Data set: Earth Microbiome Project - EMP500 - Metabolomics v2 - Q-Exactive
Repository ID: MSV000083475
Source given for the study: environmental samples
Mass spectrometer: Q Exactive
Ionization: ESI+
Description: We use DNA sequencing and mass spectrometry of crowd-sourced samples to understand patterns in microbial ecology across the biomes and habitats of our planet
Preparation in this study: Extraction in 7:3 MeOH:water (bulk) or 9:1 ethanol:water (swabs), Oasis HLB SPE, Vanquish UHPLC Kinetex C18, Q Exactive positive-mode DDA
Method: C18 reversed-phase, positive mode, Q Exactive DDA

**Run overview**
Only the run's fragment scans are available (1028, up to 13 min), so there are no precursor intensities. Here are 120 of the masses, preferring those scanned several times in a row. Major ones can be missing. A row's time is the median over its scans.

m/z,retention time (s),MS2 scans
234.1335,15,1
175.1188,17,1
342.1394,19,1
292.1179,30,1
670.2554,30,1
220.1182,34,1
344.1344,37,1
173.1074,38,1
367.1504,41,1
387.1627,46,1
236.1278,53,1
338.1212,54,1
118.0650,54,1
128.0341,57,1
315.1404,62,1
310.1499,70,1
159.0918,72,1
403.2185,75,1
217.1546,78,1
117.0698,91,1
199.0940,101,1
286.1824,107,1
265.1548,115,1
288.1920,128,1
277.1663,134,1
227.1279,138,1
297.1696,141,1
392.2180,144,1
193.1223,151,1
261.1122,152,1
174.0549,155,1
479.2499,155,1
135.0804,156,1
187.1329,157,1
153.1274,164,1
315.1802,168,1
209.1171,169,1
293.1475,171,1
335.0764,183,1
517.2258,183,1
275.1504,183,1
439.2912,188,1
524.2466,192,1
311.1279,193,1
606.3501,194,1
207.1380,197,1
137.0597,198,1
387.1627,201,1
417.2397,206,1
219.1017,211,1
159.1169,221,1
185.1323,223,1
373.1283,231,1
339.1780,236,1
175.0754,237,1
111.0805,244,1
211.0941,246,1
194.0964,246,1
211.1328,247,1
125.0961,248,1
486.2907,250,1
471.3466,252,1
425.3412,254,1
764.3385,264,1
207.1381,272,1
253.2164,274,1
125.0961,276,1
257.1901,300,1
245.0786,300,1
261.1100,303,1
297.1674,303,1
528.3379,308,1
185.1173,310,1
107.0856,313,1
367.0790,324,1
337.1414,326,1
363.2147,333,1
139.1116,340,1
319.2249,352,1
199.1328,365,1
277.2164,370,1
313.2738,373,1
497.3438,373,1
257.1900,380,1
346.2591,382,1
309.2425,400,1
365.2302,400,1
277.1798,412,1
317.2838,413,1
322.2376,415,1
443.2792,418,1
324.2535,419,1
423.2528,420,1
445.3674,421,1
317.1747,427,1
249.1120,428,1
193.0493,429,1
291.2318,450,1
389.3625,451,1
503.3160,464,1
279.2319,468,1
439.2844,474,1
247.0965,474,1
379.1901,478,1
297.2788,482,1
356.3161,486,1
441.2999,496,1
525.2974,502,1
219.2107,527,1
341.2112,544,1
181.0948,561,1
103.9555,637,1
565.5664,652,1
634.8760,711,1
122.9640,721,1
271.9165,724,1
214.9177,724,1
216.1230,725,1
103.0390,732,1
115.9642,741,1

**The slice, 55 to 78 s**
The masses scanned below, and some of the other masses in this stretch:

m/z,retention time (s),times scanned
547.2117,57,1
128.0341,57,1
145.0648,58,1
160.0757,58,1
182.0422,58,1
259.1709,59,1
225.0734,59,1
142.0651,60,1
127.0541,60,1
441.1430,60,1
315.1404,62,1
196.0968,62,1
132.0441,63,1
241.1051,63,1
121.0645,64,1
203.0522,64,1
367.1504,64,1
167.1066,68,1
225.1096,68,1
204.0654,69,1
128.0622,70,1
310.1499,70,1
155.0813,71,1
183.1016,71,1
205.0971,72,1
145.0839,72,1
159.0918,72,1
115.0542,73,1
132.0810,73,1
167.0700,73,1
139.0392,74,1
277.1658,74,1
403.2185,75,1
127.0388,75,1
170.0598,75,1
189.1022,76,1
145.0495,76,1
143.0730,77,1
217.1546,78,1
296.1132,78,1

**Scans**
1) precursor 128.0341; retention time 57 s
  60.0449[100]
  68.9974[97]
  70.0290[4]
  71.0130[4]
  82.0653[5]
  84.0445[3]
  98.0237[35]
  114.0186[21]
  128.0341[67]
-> Ion formula probably C5H6NO3+. Estimated probability 0.89.
Peak assignments: 68.9974 C3HO2+ (loss of C2H5NO) | 70.0290 C3H4NO+ (loss of C2H2O2) | 98.0237 C4H4NO2+ (loss of CH2O) | 114.0186 C4H4NO3+ (loss of CH2) | 128.0341 C5H6NO3+ (precursor)

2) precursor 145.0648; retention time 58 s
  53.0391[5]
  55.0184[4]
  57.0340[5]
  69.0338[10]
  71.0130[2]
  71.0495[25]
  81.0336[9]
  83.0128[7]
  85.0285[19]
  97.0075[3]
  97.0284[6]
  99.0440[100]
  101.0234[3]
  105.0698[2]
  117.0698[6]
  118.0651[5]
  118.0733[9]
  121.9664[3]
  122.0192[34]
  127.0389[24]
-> Ion formula probably C10H9O+. This scan alone may not settle the call.

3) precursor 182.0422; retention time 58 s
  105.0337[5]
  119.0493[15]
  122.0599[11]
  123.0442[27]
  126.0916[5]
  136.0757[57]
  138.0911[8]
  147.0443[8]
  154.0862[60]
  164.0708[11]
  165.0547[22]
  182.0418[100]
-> Formula: undetermined. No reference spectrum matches.

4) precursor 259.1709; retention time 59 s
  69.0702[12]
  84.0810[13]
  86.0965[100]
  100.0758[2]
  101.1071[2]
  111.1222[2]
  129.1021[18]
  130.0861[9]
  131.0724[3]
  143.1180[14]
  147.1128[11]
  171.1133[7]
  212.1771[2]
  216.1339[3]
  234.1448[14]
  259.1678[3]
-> Low-mass fragments fit 69.0702 C5H9+. Formula: undetermined. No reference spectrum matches.

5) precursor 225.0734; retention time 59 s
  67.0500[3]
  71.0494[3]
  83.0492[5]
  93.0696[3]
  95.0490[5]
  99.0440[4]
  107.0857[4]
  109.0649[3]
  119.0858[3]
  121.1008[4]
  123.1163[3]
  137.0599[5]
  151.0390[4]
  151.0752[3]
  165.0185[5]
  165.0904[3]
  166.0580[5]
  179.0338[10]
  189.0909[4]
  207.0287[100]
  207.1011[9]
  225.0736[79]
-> Composition C9H14NaO5+; not identified further. This ion alone may not settle the call.

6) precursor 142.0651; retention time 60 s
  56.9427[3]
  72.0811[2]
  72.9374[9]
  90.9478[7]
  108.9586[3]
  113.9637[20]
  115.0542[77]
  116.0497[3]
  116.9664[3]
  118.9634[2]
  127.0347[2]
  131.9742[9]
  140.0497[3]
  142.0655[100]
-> Composition C10H8N+; not identified further. Estimated probability 0.99.
Peak assignments: 115.0542 C9H7+ (loss of HCN) | 142.0655 C10H8N+ (precursor)

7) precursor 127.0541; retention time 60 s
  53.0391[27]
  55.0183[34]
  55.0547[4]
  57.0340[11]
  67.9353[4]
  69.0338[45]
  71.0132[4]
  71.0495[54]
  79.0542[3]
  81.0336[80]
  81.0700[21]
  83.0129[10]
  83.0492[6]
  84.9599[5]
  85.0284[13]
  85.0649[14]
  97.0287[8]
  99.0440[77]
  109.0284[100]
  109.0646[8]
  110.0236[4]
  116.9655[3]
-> Ion formula probably C10H7+. This ion alone may not settle the call.

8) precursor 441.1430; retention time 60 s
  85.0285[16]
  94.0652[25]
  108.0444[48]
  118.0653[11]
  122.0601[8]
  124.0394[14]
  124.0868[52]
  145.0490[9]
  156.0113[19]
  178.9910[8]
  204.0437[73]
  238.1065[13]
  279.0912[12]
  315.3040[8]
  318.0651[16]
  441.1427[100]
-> [M+H]+ of C18H24N4O7S, probably Cc1cc(C)nc(NS(=O)(=O)c2ccc(NC3OC(CO)C(O)C(O)C3O)cc2)n1. Estimated probability 0.72. Class: Benzene and substituted derivatives.
Candidates for C18H24N4O7S [M+H]+, with the chance of each: Cc1cc(C)nc(NS(=O)(=O)c2ccc(NC3OC(CO)C(O)C(O)C3O)cc2)n1: 72% | other: 28%
Peak assignments: 85.0285 C4H5O2+ | 94.0652 C6H8N+ | 108.0444 C6H6NO+ | 118.0653 C8H8N+ | 122.0601 C7H8NO+ | 124.0394 C6H6NO2+ | 124.0868 C6H10N3+ | 145.0490 C6H9O4+ | 156.0113 C6H6NO2S+ | 279.0912 C12H15N4O2S+ (loss of C6H10O5) | 318.0651 C12H16NO7S+ (loss of C6H9N3) | 441.1427 C18H25N4O7S+ (precursor)

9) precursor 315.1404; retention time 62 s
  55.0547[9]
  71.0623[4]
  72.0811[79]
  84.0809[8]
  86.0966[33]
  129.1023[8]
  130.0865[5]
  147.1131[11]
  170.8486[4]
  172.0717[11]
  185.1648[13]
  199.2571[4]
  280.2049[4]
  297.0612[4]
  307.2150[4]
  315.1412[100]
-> Low-mass fragments fit 172.0717 C6H10N3O3+, 147.1131 C6H15N2O2+, 86.0966 C5H12N+, 84.0809 C5H10N+, 72.0811 C4H10N+, 55.0547 C4H7+. Possible markers: 86.0966 (leucine or isoleucine immonium). Formula: undetermined. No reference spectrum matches.

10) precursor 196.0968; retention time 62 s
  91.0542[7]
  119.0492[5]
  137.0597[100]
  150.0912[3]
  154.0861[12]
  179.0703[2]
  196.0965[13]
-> [M+H]+ of C10H13NO3: N-Acetyldopamine, CC(=O)NCCc1ccc(O)c(O)c1. Estimated probability 0.97. Class: Phenols.
Candidates for C10H13NO3 [M+H]+, with the chance of each: N-Acetyldopamine, CC(=O)NCCc1ccc(O)c(O)c1: 97% | other: 3%
Peak assignments: 91.0542 C7H7+ benzyl/tropylium | 119.0492 C8H7O+ (loss of C2H7NO2) | 137.0597 C8H9O2+ (loss of C2H5NO) | 154.0861 C8H12NO2+ (loss of C2H2O) | 196.0965 C10H14NO3+ (precursor)

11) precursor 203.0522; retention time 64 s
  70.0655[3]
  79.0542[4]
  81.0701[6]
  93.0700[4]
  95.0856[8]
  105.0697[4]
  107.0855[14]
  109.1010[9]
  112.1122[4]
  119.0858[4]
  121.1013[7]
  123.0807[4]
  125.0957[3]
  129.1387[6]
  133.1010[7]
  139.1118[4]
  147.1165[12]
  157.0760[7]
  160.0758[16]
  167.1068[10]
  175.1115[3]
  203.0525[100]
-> Low-mass fragments fit 157.0760 C10H9N2+, 105.0697 C8H9+, 79.0542 C6H7+. Formula: undetermined. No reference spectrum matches.

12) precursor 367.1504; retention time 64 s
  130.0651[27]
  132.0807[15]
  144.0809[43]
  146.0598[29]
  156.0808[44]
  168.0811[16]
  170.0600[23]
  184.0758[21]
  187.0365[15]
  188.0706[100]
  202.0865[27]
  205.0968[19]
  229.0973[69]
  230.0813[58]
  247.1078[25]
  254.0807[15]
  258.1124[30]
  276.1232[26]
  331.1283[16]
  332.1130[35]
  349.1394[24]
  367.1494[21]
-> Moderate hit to 1-beta-D-Glucopyranosyl-L-tryptophan, NC(Cc1cn(C2OC(CO)C(O)C(O)C2O)c2ccccc12)C(=O)O; C17H22N2O7 as [M+H]+. The formula is firmer than the structure. Class: Nucleosides, nucleotides, and analogues / Nucleoside and nucleotide analogues.
Peak assignments: 130.0651 C9H8N+ | 132.0807 C9H10N+ | 144.0809 C10H10N+ | 146.0598 C9H8NO+ | 156.0808 C11H10N+ | 168.0811 C12H10N+ (loss of C5H13NO7) | 170.0600 C11H8NO+ (loss of C6H15NO6) | 184.0758 C12H10NO+ (loss of C5H13NO6) | 188.0706 C11H10NO2+ (loss of C6H13NO5) | 202.0865 C12H12NO2+ (loss of C5H11NO5) | 229.0973 C13H13N2O2+ (loss of C4H10O5) | 230.0813 C13H12NO3+ (loss of C4H11NO4) | 258.1124 C15H16NO3+ (loss of C2H7NO4) | 276.1232 C15H18NO4+ (loss of C2H5NO3) | 332.1130 C17H18NO6+ (loss of H2O + NH3) | 367.1494 C17H23N2O7+ (precursor)

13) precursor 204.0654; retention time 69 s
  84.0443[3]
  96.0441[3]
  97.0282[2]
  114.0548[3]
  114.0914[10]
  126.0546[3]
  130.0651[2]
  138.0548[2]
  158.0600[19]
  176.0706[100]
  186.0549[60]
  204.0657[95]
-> Ion C11H10NO3+, likely [M+H]+ of C11H9NO3; structure open. Estimated probability 0.90.
Peak assignments: 158.0600 C10H8NO+ (loss of CH2O2) | 176.0706 C10H10NO2+ (loss of CO) | 186.0549 C11H8NO2+ (loss of H2O) | 204.0657 C11H10NO3+ (precursor)

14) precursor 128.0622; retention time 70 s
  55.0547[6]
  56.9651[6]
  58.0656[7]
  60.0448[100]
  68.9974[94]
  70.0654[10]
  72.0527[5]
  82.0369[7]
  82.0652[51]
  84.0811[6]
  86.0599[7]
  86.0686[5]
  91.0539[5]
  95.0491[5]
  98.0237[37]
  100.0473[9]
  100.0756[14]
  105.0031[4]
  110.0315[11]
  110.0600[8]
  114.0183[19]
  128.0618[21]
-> Formula: undetermined. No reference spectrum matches.

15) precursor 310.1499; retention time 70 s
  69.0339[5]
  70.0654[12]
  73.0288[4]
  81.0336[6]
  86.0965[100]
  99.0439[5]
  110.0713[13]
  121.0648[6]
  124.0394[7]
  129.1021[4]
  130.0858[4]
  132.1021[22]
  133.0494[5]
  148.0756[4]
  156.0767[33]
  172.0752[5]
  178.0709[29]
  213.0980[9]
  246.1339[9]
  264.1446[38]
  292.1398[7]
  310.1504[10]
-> Ion C12H24NO8+, likely [M+H]+ of C12H23NO8; structure open. Estimated probability 0.95. Class: Carboxylic acids and derivatives.
Candidates for C12H23NO8 [M+H]+, with the chance of each: CCC(C)C(NC(=O)C(O)C(O)C(O)C(O)CO)C(=O)O (in silico): 16% | CC(C)CC(NC(=O)C(O)C(O)C(O)C(O)CO)C(=O)O: 12% | other: 72%
Peak assignments: 69.0339 C4H5O+ | 70.0654 C4H8N+ | 73.0288 C3H5O2+ | 81.0336 C5H5O+ | 86.0965 C5H12N+ | 99.0439 C5H7O2+ | 121.0648 C8H9O+ | 124.0394 C6H6NO2+ | 132.1021 C6H14NO2+ (loss of C6H10O6) | 133.0494 C5H9O4+ (loss of C7H15NO4) | 178.0709 C6H12NO5+ (loss of C6H12O3) | 246.1339 C11H20NO5+ (loss of CH2O2 + H2O) | 264.1446 C11H22NO6+ (loss of CH2O2) | 292.1398 C12H22NO7+ (loss of H2O) | 310.1504 C12H24NO8+ (precursor)

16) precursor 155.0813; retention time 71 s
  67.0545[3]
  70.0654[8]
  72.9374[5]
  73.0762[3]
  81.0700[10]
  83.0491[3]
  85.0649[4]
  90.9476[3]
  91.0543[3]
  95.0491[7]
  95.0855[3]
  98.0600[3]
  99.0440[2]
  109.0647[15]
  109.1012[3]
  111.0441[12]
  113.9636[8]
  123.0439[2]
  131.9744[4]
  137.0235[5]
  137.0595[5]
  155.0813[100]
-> Ion formula probably C7H11N2O2+.

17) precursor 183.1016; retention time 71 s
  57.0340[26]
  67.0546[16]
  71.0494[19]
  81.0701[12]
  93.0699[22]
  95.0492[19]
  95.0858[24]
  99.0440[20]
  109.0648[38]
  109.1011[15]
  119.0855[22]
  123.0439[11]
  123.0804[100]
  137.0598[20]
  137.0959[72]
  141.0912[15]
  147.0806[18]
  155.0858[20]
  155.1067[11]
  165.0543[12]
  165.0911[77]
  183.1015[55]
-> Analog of Dihydroactinidiolide (CC1(C)CCCC2(C)OC(=O)C=C12); mass difference +1.9793, +O -CH2. Ion C10H15O3+, neutral C10H14O3. The scaffold is a hypothesis.
Peak assignments: 57.0340 C3H5O+ (loss of C7H10O2) | 67.0546 C5H7+ (loss of C5H8O3) | 71.0494 C4H7O+ (loss of C6H8O2) | 81.0701 C6H9+ (loss of C4H6O3) | 93.0699 C7H9+ (loss of C3H6O3) | 95.0492 C6H7O+ (loss of C4H8O2) | 95.0858 C7H11+ (loss of C3H4O3) | 99.0440 C5H7O2+ (loss of C5H8O) | 109.0648 C7H9O+ (loss of C3H6O2) | 109.1011 C8H13+ (loss of C2H2O3) | 119.0855 C9H11+ (loss of CH2O2 + H2O) | 123.0439 C7H7O2+ (loss of C3H8O) | 123.0804 C8H11O+ (loss of C2H4O2) | 137.0959 C9H13O+ (loss of CH2O2) | 147.0806 C10H11O+ (loss of 2 H2O) | 155.1067 C9H15O2+ (loss of CO) | 165.0911 C10H13O2+ (loss of H2O) | 183.1015 C10H15O3+ (precursor)

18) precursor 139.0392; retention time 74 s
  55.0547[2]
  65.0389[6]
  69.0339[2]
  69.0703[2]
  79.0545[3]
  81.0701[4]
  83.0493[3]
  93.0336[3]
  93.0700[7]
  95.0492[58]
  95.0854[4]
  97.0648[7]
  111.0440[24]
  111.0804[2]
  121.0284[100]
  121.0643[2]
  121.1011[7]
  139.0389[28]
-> Ion C7H7O3+, likely [M+H]+ of C7H6O3; structure open. Estimated probability 0.94. Class: Benzene and substituted derivatives.
Candidates for C7H6O3 [M+H]+, with the chance of each: 4-Hydroxybenzoic acid, O=C(O)c1ccc(O)cc1: 34% | 3-hydroxybenzoic acid, O=C(O)c1cccc(O)c1: 12% | Salicylic acid, O=C(O)c1ccccc1O: 3% | other: 51%
Peak assignments: 65.0389 C5H5+ (loss of C2H2O3) | 95.0492 C6H7O+ (loss of CO2) | 111.0440 C6H7O2+ (loss of CO) | 121.0284 C7H5O2+ (loss of H2O) | 139.0389 C7H7O3+ (precursor)

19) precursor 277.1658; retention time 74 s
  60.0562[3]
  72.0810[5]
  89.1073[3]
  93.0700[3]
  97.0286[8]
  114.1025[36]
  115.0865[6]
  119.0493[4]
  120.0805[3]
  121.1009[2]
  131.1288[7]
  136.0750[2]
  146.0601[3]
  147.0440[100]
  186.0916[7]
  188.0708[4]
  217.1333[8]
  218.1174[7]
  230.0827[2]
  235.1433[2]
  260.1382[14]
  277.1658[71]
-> Formula C14H20N4O2, ion [M+H]+. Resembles Coumaroyl agmatine (NC(N)=NCCCCNC(=O)C=Cc1ccc(O)cc1) but not peak for peak; possibly an isomer. Class: Phenylpropanoids and polyketides > Cinnamic acids and derivatives.
Peak assignments: 72.0810 C4H10N+ | 114.1025 C5H12N3+ (loss of C9H9NO2) | 115.0865 C5H11N2O+ (loss of C9H10N2O) | 119.0493 C8H7O+ (loss of C6H14N4O) | 131.1288 C5H15N4+ (loss of C9H6O2) | 147.0440 C9H7O2+ (loss of C5H14N4) | 217.1333 C13H17N2O+ (loss of CH4N2O) | 218.1174 C13H16NO2+ (loss of CH5N3) | 235.1433 C13H19N2O2+ (loss of CH2N2) | 277.1658 C14H21N4O2+ (precursor)

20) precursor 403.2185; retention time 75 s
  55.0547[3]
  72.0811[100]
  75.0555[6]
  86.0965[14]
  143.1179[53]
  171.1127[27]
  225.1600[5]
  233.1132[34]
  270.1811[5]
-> Ion C17H31N4O7+, likely [M+H]+ of C17H30N4O7; structure open. Estimated probability 0.99.
Candidates for C17H30N4O7 [M+H]+, with the chance of each: CC(C)CC(NC(=O)CN)C(=O)NC(C(=O)NC(CC(=O)O)C(=O)O)C(C)C (in silico): 7% | CCC(C)C(NC(=O)CN)C(=O)NC(C(=O)NC(CC(=O)O)C(=O)O)C(C)C (in silico): 4% | other: 89%
Peak assignments: 72.0811 C4H10N+ | 75.0555 C2H7N2O+ | 86.0965 C5H12N+ | 143.1179 C7H15N2O+ | 171.1127 C8H15N2O2+ | 225.1600 C12H21N2O2+ (loss of C5H10N2O5) | 233.1132 C9H17N2O5+ (loss of C8H14N2O2) | 270.1811 C13H24N3O3+ (loss of C4H7NO4)

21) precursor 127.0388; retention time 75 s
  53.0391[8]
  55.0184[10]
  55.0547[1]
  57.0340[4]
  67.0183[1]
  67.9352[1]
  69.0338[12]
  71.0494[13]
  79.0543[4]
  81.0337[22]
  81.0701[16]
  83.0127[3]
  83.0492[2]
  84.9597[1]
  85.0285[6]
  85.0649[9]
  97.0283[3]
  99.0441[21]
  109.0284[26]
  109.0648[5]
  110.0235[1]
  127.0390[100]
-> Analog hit: 3,4-dihydroxyphenylglycol | OCC(O)c1ccc(O)c(O)c1 | [M+H-H2O]+ | delta -26.0157 | -C2H2. That gives C6H7O3+. The link is tentative.
Peak assignments: 53.0391 C4H5+ (loss of C2H2O3) | 55.0547 C4H7+ (loss of C2O3) | 57.0340 C3H5O+ (loss of C3H2O2) | 67.0183 C4H3O+ (loss of C2H4O2) | 69.0338 C4H5O+ (loss of C2H2O2) | 71.0494 C4H7O+ (loss of C2O2) | 81.0337 C5H5O+ (loss of CH2O2) | 83.0127 C4H3O2+ (loss of C2H4O) | 83.0492 C5H7O+ (loss of CO2) | 85.0285 C4H5O2+ (loss of C2H2O) | 97.0283 C5H5O2+ (loss of CH2O) | 99.0441 C5H7O2+ (loss of CO) | 109.0284 C6H5O2+ (loss of H2O) | 127.0390 C6H7O3+ (precursor)

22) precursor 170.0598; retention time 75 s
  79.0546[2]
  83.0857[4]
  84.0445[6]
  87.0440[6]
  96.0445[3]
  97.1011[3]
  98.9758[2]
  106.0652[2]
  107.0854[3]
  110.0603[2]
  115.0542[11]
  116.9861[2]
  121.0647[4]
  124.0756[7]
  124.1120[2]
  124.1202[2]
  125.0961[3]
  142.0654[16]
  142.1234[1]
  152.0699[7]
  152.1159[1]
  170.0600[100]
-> Ion formula probably C11H8NO+.

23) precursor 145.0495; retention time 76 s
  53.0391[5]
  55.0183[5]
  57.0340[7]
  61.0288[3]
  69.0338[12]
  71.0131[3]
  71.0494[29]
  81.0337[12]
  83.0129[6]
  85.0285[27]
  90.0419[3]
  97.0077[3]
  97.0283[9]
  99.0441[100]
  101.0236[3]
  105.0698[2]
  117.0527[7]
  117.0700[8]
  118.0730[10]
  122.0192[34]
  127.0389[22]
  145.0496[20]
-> Composition C6H9O4+; not identified further. Estimated probability 1.00.
Peak assignments: 53.0391 C4H5+ (loss of C2H4O4) | 55.0183 C3H3O+ (loss of C3H6O3) | 57.0340 C3H5O+ (loss of C3H4O3) | 69.0338 C4H5O+ (loss of C2H4O3) | 71.0494 C4H7O+ (loss of C2H2O3) | 81.0337 C5H5O+ (loss of CH2O2 + H2O) | 83.0129 C4H3O2+ (loss of C2H6O2) | 85.0285 C4H5O2+ (loss of C2H4O2) | 97.0283 C5H5O2+ (loss of CH4O2) | 99.0441 C5H7O2+ (loss of CH2O2) | 127.0389 C6H7O3+ (loss of H2O) | 145.0496 C6H9O4+ (precursor)

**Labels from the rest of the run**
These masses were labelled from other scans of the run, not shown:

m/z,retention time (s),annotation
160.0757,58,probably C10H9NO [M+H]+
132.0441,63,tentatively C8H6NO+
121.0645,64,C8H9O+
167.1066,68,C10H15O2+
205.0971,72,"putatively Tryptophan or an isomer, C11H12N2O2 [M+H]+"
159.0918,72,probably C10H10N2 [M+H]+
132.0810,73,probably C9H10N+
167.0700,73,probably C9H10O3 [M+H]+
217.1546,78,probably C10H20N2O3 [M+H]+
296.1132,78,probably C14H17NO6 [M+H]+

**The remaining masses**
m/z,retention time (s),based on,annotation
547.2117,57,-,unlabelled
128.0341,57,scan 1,tentatively C5H6NO3+
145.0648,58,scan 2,tentatively C10H9O+
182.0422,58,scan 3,unlabelled
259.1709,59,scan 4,unlabelled
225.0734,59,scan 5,probably C9H14NaO5+
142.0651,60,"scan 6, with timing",probably [M+H-H2O]+ of the molecule that gives 160.0757 (C10H9NO)
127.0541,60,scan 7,tentatively C10H7+
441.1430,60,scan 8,"likely Cc1cc(C)nc(NS(=O)(=O)c2ccc(NC3OC(CO)C(O)C(O)C3O)cc2)n1, C18H24N4O7S [M+H]+"
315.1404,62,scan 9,unlabelled
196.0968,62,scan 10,"N-Acetyldopamine, C10H13NO3 [M+H]+"
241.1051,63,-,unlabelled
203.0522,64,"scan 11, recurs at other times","unlabelled (perhaps background, or a peak's tail)"
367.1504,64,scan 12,"tentatively 1-beta-D-Glucopyranosyl-L-tryptophan or an isomer, C17H22N2O7 [M+H]+"
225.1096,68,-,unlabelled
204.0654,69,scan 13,probably C11H9NO3 [M+H]+
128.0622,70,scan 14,unlabelled
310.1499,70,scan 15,probably C12H23NO8 [M+H]+
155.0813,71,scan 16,tentatively C7H11N2O2+
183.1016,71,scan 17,C10H15O3+
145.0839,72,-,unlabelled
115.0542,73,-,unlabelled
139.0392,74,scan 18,probably C7H6O3 [M+H]+
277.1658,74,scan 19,"tentatively Coumaroyl agmatine or an isomer, C14H20N4O2 [M+H]+"
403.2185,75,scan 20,probably C17H30N4O7 [M+H]+
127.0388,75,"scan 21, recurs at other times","C6H7O3+ (perhaps background, or a peak's tail)"
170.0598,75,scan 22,tentatively C11H8NO+
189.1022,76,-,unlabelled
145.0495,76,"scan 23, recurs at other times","C6H9O4+ (perhaps background, or a peak's tail)"
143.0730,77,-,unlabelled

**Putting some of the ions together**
- At 58 s, 2 masses probably come from one molecule, C10H9NO: 160.0757 [M+H]+ and 142.0651 [M+H-H2O]+.